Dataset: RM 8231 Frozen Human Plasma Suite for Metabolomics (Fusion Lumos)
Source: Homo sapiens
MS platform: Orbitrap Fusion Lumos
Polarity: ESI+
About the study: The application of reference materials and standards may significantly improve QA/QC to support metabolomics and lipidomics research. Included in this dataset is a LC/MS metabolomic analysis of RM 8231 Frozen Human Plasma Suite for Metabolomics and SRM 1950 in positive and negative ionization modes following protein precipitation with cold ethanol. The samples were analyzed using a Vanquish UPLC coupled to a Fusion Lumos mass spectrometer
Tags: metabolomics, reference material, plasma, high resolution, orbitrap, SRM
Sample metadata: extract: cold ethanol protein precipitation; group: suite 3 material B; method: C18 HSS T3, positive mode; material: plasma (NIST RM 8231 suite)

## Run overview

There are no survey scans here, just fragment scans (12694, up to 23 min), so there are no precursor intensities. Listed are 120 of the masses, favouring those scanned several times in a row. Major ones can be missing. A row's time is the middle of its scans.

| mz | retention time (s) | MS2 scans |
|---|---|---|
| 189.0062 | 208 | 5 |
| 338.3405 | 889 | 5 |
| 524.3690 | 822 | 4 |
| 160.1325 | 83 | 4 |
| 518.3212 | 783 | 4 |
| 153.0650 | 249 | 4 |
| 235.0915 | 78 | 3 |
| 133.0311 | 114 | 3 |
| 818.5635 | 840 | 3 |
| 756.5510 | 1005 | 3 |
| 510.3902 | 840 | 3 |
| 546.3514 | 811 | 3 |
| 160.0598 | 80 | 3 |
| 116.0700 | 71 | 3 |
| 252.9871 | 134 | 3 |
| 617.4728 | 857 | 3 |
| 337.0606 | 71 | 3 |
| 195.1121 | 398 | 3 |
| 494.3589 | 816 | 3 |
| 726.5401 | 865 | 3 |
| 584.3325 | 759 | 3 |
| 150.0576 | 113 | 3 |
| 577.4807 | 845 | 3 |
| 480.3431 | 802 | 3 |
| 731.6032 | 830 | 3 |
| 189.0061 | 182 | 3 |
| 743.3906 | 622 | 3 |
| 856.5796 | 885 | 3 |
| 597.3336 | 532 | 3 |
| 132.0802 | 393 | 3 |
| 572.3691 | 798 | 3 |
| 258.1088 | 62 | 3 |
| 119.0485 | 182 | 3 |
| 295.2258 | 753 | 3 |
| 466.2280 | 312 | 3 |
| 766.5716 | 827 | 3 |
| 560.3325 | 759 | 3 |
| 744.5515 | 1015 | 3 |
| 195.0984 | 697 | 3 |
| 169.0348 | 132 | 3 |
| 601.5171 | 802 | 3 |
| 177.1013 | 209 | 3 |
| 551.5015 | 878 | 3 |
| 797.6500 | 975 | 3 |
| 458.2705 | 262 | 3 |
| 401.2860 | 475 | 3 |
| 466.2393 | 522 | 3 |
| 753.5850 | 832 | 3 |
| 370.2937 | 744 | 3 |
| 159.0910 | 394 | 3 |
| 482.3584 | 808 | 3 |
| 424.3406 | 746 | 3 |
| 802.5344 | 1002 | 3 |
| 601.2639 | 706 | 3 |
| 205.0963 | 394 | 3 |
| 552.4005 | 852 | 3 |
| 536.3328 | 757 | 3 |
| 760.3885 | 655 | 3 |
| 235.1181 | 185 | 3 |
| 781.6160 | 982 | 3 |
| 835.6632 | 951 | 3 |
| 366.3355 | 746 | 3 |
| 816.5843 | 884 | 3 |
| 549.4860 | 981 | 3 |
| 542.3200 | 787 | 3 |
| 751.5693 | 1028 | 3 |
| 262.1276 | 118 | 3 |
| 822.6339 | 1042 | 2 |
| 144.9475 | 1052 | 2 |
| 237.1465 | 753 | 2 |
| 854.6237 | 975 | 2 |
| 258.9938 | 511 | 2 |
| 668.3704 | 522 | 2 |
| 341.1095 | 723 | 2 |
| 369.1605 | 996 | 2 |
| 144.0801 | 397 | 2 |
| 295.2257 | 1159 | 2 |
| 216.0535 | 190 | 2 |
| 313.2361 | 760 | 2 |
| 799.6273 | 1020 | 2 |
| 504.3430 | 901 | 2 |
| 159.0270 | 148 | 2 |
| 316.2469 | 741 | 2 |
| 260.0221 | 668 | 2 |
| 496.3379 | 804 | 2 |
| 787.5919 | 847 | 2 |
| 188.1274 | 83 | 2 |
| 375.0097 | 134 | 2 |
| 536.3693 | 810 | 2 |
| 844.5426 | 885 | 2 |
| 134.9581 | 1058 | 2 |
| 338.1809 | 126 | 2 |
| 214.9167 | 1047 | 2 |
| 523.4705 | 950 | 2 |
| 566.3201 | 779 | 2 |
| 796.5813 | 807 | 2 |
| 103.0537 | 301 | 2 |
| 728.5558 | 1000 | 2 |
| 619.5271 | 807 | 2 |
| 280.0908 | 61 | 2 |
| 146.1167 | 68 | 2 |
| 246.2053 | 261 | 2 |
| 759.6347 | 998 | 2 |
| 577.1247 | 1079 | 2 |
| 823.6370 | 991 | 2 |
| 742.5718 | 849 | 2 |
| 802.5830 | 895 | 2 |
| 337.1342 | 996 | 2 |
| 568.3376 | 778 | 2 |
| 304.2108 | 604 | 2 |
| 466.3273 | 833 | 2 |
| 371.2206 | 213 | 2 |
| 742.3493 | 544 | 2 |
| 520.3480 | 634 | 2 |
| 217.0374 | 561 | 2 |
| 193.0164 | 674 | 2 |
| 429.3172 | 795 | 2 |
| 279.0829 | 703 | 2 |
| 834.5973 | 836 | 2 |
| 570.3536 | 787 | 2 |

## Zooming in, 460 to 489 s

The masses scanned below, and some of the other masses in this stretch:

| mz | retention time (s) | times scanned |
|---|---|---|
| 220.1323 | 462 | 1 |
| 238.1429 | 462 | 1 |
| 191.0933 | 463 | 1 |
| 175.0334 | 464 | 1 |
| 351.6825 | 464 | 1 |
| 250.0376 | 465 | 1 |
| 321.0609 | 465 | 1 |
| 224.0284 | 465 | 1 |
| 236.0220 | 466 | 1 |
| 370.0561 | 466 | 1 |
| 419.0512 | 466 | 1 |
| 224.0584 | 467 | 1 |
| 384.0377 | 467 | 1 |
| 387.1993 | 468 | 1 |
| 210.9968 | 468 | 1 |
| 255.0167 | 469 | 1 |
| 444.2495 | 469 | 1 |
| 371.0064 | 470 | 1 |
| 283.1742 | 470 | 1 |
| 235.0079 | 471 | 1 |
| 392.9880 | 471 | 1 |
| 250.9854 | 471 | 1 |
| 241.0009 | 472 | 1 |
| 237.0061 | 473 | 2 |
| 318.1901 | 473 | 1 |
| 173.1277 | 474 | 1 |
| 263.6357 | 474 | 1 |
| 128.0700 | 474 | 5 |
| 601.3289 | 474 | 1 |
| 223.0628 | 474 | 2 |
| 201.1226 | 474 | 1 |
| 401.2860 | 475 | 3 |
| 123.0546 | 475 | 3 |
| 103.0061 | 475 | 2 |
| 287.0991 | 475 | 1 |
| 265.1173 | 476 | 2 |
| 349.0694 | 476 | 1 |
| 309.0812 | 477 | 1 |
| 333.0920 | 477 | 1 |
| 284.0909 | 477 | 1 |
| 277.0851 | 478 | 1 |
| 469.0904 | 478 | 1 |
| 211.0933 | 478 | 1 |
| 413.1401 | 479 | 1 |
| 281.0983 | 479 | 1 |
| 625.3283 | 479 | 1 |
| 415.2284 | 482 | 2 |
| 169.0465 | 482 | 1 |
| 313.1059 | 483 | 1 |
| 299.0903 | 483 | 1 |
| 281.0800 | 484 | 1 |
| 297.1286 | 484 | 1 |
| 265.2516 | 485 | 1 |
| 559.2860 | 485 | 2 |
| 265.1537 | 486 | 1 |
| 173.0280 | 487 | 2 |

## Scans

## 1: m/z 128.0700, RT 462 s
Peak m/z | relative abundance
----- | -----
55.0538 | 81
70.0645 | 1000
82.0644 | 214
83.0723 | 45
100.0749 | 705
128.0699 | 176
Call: Composition C6H10NO2+; not identified further.
Chance of each structure for C6H9NO2 [M+H]+:
5,6,7,7a-tetrahydro-3H-pyrrolo[1,2-c][1,3]oxazol-1-one, O=C1OCN2CCCC12, p=0.21
none of these, p=0.79
Fragment ions:
m/z 55.0538 C4H7+ (C2H3NO2 lost)
m/z 70.0645 C4H8N+ (C2H2O2 lost)
m/z 82.0644 C5H8N+ (CH2O2 lost)
m/z 100.0749 C5H10NO+ (CO lost)
m/z 128.0699 C6H10NO2+ precursor

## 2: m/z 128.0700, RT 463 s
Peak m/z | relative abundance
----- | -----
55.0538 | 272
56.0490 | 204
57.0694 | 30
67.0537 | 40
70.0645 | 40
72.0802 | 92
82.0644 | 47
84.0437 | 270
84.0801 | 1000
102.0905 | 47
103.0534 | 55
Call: Composition C6H10NO2+; not identified further.
Fragment ions:
m/z 55.0538 C4H7+ (C2H3NO2 lost)
m/z 56.0490 C3H6N+ (C3H4O2 lost)
m/z 67.0537 C5H7+ (CH3NO2 lost)
m/z 72.0802 C4H10N+ (C2O2 lost)
m/z 82.0644 C5H8N+ (CH2O2 lost)
m/z 84.0437 C4H6NO+ (C2H4O lost)
m/z 84.0801 C5H10N+ (CO2 lost)

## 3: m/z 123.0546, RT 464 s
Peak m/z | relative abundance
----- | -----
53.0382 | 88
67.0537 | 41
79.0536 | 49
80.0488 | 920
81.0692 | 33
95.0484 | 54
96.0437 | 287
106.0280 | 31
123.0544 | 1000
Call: [M+H]+, C6H6N2O, NC(=O)c1cccnc1, Nicotinamide [level 2] Could also be Isonicotinamide (NC(=O)c1ccncc1). (Organoheterocyclic compounds > Pyridines and derivatives).
Fragment ions:
m/z 53.0382 C4H5+ (C2H2N2O lost)
m/z 80.0488 C5H6N+ (HNCO lost)
m/z 96.0437 C5H6NO+ (HCN lost)
m/z 106.0280 C6H4NO+ (NH3 lost)
m/z 123.0544 C6H7N2O+ precursor

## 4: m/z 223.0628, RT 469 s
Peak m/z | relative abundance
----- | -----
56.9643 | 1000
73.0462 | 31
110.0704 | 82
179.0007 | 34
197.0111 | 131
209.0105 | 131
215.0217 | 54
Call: Reads as calcium adduct ion (CaC10H15O3+).

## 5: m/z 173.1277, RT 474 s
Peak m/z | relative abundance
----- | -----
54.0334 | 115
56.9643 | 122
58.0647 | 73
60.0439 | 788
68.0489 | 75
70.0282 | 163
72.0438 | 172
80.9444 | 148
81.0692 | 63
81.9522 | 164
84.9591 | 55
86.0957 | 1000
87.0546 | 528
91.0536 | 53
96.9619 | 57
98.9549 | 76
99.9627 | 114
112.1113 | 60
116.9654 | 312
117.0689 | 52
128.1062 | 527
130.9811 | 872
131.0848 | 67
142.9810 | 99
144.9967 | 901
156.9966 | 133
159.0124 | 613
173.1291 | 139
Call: Likely formula C8H16N2O2 ([M+H]+, ion C8H17N2O2+).

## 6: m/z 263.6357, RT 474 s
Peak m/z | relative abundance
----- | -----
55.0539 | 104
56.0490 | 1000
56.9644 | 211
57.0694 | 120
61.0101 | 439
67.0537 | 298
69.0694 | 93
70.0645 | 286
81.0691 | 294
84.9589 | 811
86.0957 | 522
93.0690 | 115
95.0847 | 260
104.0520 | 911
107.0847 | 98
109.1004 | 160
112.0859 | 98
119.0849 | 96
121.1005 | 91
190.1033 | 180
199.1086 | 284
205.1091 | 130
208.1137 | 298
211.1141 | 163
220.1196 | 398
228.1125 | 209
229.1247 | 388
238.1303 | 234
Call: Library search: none. No confident formula. Small ions: 57.0694 C4H9+, 56.0490 C3H6N+, 55.0539 C4H7+.

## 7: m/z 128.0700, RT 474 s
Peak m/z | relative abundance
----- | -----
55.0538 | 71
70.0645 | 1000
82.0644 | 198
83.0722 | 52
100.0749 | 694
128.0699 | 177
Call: Composition C6H10NO2+; not identified further.
Chance of each structure for C6H9NO2 [M+H]+:
5,6,7,7a-tetrahydro-3H-pyrrolo[1,2-c][1,3]oxazol-1-one, O=C1OCN2CCCC12, p=0.21
none of these, p=0.79
Fragment ions:
m/z 55.0538 C4H7+ (C2H3NO2 lost)
m/z 70.0645 C4H8N+ (C2H2O2 lost)
m/z 82.0644 C5H8N+ (CH2O2 lost)
m/z 100.0749 C5H10NO+ (CO lost)
m/z 128.0699 C6H10NO2+ precursor

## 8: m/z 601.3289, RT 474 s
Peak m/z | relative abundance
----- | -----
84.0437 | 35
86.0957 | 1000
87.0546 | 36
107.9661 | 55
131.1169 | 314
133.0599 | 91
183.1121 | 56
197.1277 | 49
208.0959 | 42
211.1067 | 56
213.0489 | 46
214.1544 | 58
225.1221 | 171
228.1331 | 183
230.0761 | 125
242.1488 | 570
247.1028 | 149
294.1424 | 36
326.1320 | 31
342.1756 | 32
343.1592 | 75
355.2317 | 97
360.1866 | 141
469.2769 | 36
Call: Likely formula C25H44N8O9 ([M+H]+, ion C25H45N8O9+). Likely class: Polypeptides. A better scan would help confirm this.
Fragment ions:
m/z 86.0957 C5H12N+
m/z 131.1169 C6H15N2O+
m/z 133.0599 C4H9N2O3+
m/z 183.1121 C9H15N2O2+
m/z 197.1277 C10H17N2O2+
m/z 208.0959 C11H14NO3+
m/z 211.1067 C10H15N2O3+
m/z 213.0489 C8H9N2O5+
m/z 225.1221 C11H17N2O3+
m/z 228.1331 C10H18N3O3+
m/z 242.1488 C11H20N3O3+
m/z 343.1592 C14H23N4O6+
m/z 355.2317 C17H31N4O4+

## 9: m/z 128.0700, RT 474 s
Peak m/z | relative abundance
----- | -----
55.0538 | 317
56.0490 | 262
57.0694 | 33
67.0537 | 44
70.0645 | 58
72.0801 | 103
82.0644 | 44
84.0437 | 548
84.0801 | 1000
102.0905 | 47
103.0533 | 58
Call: Composition C6H10NO2+; not identified further.
Fragment ions:
m/z 55.0538 C4H7+ (C2H3NO2 lost)
m/z 56.0490 C3H6N+ (C3H4O2 lost)
m/z 67.0537 C5H7+ (CH3NO2 lost)
m/z 70.0645 C4H8N+ (C2H2O2 lost)
m/z 72.0801 C4H10N+ (C2O2 lost)
m/z 82.0644 C5H8N+ (CH2O2 lost)
m/z 84.0437 C4H6NO+ (C2H4O lost)
m/z 84.0801 C5H10N+ (CO2 lost)

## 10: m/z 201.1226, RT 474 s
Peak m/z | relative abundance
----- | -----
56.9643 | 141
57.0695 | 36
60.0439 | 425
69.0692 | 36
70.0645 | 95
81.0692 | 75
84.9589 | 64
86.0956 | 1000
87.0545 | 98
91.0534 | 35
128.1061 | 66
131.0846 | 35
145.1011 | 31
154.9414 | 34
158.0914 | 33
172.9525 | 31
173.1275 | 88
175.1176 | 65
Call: Ion formula probably C9H17N2O3+.
Chance of each structure:
CC(C)CC1N=C(O)C(CO)N=C1O as [M+H]+, p=0.06
Serylleucine, CC(C)CC(NC(=O)C(N)CO)C(=O)O as [M+H-H2O]+, p=0.04
none of these, p=0.90
Fragment ions:
m/z 60.0439 C2H6NO+
m/z 70.0645 C4H8N+
m/z 81.0692 C6H9+
m/z 86.0956 C5H12N+
m/z 87.0545 C3H7N2O+
m/z 128.1061 C7H14NO+ (C2H3NO2 lost)
m/z 173.1275 C8H17N2O2+ (CO lost)

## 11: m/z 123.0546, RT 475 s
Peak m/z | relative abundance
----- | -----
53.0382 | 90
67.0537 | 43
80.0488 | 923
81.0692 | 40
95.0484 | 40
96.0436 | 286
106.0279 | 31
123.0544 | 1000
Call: Neutral formula C6H6N2O ([M+H]+); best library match Nicotinamide, SMILES NC(=O)c1cccnc1. A positional isomer or stereoisomer could give the same spectrum. (Pyridines and derivatives).
Fragment ions:
m/z 53.0382 C4H5+ (C2H2N2O lost)
m/z 80.0488 C5H6N+ (HNCO lost)
m/z 96.0436 C5H6NO+ (HCN lost)
m/z 106.0279 C6H4NO+ (NH3 lost)
m/z 123.0544 C6H7N2O+ precursor

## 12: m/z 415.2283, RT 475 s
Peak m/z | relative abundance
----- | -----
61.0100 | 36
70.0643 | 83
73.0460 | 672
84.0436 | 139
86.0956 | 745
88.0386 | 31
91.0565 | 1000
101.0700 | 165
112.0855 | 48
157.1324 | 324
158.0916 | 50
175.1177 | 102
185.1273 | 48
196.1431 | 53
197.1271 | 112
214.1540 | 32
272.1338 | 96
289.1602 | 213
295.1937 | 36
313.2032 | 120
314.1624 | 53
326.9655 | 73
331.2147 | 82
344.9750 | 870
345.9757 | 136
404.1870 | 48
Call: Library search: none. No confident formula. Small ions: 158.0916 C6H12N3O2+, 157.1324 C8H17N2O+, 101.0700 C4H9N2O+, 86.0956 C5H12N+, 84.0436 C4H6NO+, 70.0643 C4H8N+.

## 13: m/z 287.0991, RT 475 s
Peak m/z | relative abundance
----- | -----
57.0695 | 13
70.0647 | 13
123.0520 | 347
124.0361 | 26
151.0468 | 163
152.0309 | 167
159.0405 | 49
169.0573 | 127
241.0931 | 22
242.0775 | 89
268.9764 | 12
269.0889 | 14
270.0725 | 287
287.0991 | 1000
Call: Level 2: Phenylacetylglutamine | C13H16N2O4 | [M+Na]+ | NC(=O)CCC(NC(=O)Cc1ccccc1)C(=O)O No standard was run, so an isomer is possible. (Carboxylic acids and derivatives).
Fragment ions:
m/z 123.0520 C4H8N2NaO+
m/z 151.0468 C5H8N2NaO2+
m/z 152.0309 C5H7NNaO3+
m/z 169.0573 C5H10N2NaO3+
m/z 270.0725 C13H13NNaO4+ (NH3 lost)
m/z 287.0991 C13H16N2NaO4+ precursor

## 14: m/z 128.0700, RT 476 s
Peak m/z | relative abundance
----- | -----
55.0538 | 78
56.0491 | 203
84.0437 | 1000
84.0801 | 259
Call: Composition C6H10NO2+; not identified further.
Fragment ions:
m/z 55.0538 C4H7+ (C2H3NO2 lost)
m/z 56.0491 C3H6N+ (C3H4O2 lost)
m/z 84.0437 C4H6NO+ (C2H4O lost)
m/z 84.0801 C5H10N+ (CO2 lost)

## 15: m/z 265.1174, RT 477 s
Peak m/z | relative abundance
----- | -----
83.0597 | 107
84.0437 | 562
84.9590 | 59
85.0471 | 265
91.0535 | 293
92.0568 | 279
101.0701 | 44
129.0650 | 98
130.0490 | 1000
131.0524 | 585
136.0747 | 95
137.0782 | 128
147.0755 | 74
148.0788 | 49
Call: Appears at about the same time as scan 13, and together they fit one molecule, C13H16N2O4, as [M+Na]+ there and [M+H]+ here. C13H16N2O4, seen as [M+H]+; assigned to Phenylacetylglutamine, NC(=O)CCC(NC(=O)Cc1ccccc1)C(=O)O. Likely class: Carboxylic acids and derivatives.
Chance of each structure for C13H16N2O4 [M+H]+:
Phenylacetylglutamine, NC(=O)CCC(NC(=O)Cc1ccccc1)C(=O)O, p=1.00
none of these, p=0.00
Fragment ions:
m/z 83.0597 C4H7N2+
m/z 84.0437 C4H6NO+
m/z 91.0535 C7H7+ benzyl/tropylium
m/z 101.0701 C4H9N2O+
m/z 129.0650 C5H9N2O2+
m/z 130.0490 C5H8NO3+
m/z 136.0747 C8H10NO+
m/z 147.0755 C5H11N2O3+

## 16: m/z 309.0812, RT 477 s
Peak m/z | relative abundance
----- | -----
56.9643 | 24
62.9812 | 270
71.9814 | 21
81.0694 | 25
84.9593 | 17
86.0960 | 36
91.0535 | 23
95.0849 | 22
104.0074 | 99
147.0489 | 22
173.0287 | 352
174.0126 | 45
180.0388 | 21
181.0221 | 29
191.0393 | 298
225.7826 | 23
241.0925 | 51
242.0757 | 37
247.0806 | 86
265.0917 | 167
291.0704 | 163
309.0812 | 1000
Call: Comes out with scan 13, and the two masses fit one molecule, C13H16N2O4, as [M+Na]+ there and [M+2Na-H]+ here. From this scan alone: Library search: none. No confident formula. Mass differences fit H2O to 291.0704, CO2 to 265.0917. Small ions: 95.0849 C7H11+, 91.0535 C7H7+, 86.0960 C5H12N+, 81.0694 C6H9+.

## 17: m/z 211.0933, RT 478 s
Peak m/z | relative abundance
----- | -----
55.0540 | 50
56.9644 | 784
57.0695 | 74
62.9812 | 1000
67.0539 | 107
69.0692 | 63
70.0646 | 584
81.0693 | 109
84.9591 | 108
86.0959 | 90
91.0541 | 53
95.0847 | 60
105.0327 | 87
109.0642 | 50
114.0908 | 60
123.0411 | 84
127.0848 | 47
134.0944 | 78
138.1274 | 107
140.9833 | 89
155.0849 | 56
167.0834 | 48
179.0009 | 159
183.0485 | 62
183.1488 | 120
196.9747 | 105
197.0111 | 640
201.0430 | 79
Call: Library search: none. No confident formula. Small ions: 95.0847 C7H11+, 81.0693 C6H9+, 70.0646 C4H8N+, 69.0692 C5H9+, 67.0539 C5H7+, 57.0695 C4H9+, 55.0540 C4H7+.

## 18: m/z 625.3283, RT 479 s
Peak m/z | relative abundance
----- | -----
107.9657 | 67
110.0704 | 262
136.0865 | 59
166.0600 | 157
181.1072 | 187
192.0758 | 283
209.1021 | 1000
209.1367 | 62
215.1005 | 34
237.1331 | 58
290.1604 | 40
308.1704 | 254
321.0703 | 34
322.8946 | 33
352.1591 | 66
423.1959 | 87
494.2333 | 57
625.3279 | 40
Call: [M+H]+ of C27H44N8O9; a weak lead is CCC(C)C(NC(=O)C(CC(=O)O)NC(=O)C(NC(=O)C(C)NC(=O)C(Cc1cnc[nH]1)NC(=O)C(C)N)C(C)C)C(=O)O or something close to it. Likely class: Polypeptides.
Fragment ions:
m/z 110.0704 C5H8N3+
m/z 136.0865 C7H10N3+
m/z 166.0600 C7H8N3O2+
m/z 181.1072 C8H13N4O+
m/z 192.0758 C9H10N3O2+
m/z 209.1021 C9H13N4O2+
m/z 209.1367 C9H21O5+
m/z 237.1331 C11H17N4O2+
m/z 308.1704 C14H22N5O3+
m/z 352.1591 C15H22N5O5+
m/z 423.1959 C18H27N6O6+
m/z 625.3279 C27H45N8O9+ precursor

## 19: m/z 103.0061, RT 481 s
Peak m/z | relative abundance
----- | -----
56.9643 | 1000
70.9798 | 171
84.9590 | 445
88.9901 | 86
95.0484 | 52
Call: Reads as inorganic or metal-containing ion.

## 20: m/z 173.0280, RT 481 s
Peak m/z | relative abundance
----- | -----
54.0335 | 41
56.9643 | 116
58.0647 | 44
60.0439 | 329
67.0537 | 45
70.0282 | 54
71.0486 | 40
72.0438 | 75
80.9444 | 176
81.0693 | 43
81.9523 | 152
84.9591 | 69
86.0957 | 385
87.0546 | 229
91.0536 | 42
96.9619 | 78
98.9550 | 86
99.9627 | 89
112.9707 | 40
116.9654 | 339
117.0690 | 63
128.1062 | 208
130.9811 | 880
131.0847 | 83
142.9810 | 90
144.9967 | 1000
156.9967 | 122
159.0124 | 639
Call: Reads as inorganic or metal-containing ion. A better scan would help confirm this.

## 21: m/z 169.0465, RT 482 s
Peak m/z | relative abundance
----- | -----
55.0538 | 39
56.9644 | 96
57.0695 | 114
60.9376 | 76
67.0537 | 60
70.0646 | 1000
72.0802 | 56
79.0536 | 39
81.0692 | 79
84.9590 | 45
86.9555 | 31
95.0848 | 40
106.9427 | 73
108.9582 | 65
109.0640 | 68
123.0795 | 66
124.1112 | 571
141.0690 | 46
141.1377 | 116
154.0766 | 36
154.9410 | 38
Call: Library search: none. No confident formula. Small ions: 67.0537 C5H7+, 57.0695 C4H9+.

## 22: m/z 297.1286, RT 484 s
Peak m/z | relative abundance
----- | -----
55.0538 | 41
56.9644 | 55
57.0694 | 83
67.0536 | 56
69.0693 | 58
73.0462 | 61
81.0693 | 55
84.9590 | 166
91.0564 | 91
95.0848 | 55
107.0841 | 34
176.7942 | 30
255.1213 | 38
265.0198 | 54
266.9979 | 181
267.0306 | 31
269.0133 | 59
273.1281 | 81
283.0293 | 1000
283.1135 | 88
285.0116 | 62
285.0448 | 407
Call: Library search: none. No confident formula. Small ions: 95.0848 C7H11+, 81.0693 C6H9+, 69.0693 C5H9+, 67.0536 C5H7+, 57.0694 C4H9+.

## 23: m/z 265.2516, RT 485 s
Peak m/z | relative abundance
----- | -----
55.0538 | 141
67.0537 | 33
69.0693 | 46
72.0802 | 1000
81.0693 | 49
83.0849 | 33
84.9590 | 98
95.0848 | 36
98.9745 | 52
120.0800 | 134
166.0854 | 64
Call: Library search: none. No confident formula. Small ions: 55.0538 C4H7+.

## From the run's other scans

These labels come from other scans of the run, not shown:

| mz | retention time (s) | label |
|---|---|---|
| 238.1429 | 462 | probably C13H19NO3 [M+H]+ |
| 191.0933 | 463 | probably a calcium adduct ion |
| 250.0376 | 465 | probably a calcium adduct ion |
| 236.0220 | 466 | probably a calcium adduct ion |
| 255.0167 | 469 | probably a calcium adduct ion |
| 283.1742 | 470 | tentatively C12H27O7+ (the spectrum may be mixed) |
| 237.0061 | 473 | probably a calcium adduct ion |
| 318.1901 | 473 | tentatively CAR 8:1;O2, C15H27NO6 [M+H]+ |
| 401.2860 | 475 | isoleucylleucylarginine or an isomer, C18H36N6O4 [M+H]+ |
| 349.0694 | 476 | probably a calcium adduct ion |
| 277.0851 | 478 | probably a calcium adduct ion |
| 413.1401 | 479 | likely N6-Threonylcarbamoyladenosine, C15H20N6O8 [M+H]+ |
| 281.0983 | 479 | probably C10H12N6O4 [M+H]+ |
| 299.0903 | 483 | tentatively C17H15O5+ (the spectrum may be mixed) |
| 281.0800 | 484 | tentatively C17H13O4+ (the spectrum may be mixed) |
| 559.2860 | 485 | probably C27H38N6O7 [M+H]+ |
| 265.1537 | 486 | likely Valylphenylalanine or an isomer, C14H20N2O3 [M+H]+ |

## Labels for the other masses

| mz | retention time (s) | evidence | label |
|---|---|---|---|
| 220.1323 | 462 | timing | probably [M+H-H2O]+ of the molecule that gives 238.1429 (C13H19NO3) |
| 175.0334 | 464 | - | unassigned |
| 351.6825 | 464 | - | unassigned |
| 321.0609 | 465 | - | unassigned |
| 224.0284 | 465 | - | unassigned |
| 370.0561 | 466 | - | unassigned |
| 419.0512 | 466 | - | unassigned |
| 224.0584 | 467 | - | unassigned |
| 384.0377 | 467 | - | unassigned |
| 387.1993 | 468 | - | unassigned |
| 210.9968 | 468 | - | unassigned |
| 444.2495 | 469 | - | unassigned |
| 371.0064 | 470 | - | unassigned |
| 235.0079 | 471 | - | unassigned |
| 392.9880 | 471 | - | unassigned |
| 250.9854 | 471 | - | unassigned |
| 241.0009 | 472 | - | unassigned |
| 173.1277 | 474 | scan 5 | probably C8H16N2O2 [M+H]+ |
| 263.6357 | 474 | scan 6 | unassigned |
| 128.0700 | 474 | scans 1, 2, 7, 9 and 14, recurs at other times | C6H10NO2+ (perhaps background, or a peak's tail) |
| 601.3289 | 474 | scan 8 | probably C25H44N8O9 [M+H]+ |
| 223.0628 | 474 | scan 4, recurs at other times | probably a calcium adduct ion (perhaps background, or a peak's tail) |
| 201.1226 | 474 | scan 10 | tentatively C9H17N2O3+ |
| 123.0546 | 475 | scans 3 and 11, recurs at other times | putatively Nicotinamide or an isomer, C6H6N2O [M+H]+ (perhaps background, or a peak's tail) |
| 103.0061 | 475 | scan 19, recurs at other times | probably an inorganic or metal-containing ion (perhaps background, or a peak's tail) |
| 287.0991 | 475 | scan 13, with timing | probably [M+Na]+ of the molecule that gives 265.1173 (Phenylacetylglutamine) |
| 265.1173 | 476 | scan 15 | Phenylacetylglutamine, C13H16N2O4 [M+H]+ |
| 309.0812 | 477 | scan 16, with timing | probably [M+2Na-H]+ of the molecule that gives 265.1173 (Phenylacetylglutamine) |
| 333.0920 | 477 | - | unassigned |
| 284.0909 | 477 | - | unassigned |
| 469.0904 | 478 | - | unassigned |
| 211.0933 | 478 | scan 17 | unassigned |
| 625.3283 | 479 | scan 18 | tentatively CCC(C)C(NC(=O)C(CC(=O)O)NC(=O)C(NC(=O)C(C)NC(=O)C(Cc1cnc[nH]1)NC(=O)C(C)N)C(C)C)C(=O)O or an isomer, C27H44N8O9 [M+H]+ |
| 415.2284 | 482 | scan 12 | unassigned |
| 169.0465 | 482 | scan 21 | unassigned |
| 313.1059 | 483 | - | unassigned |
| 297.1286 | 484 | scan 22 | unassigned |
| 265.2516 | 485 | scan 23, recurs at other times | unassigned (perhaps background, or a peak's tail) |
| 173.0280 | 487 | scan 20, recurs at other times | probably an inorganic or metal-containing ion (perhaps background, or a peak's tail) |

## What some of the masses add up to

- At 462 s, 2 masses probably come from one molecule, C13H19NO3: 238.1429 [M+H]+ and 220.1323 [M+H-H2O]+.
- At 476 s, 3 masses probably come from one molecule, Phenylacetylglutamine (C13H16N2O4): 265.1173 [M+H]+, 287.0991 [M+Na]+ and 309.0812 [M+2Na-H]+.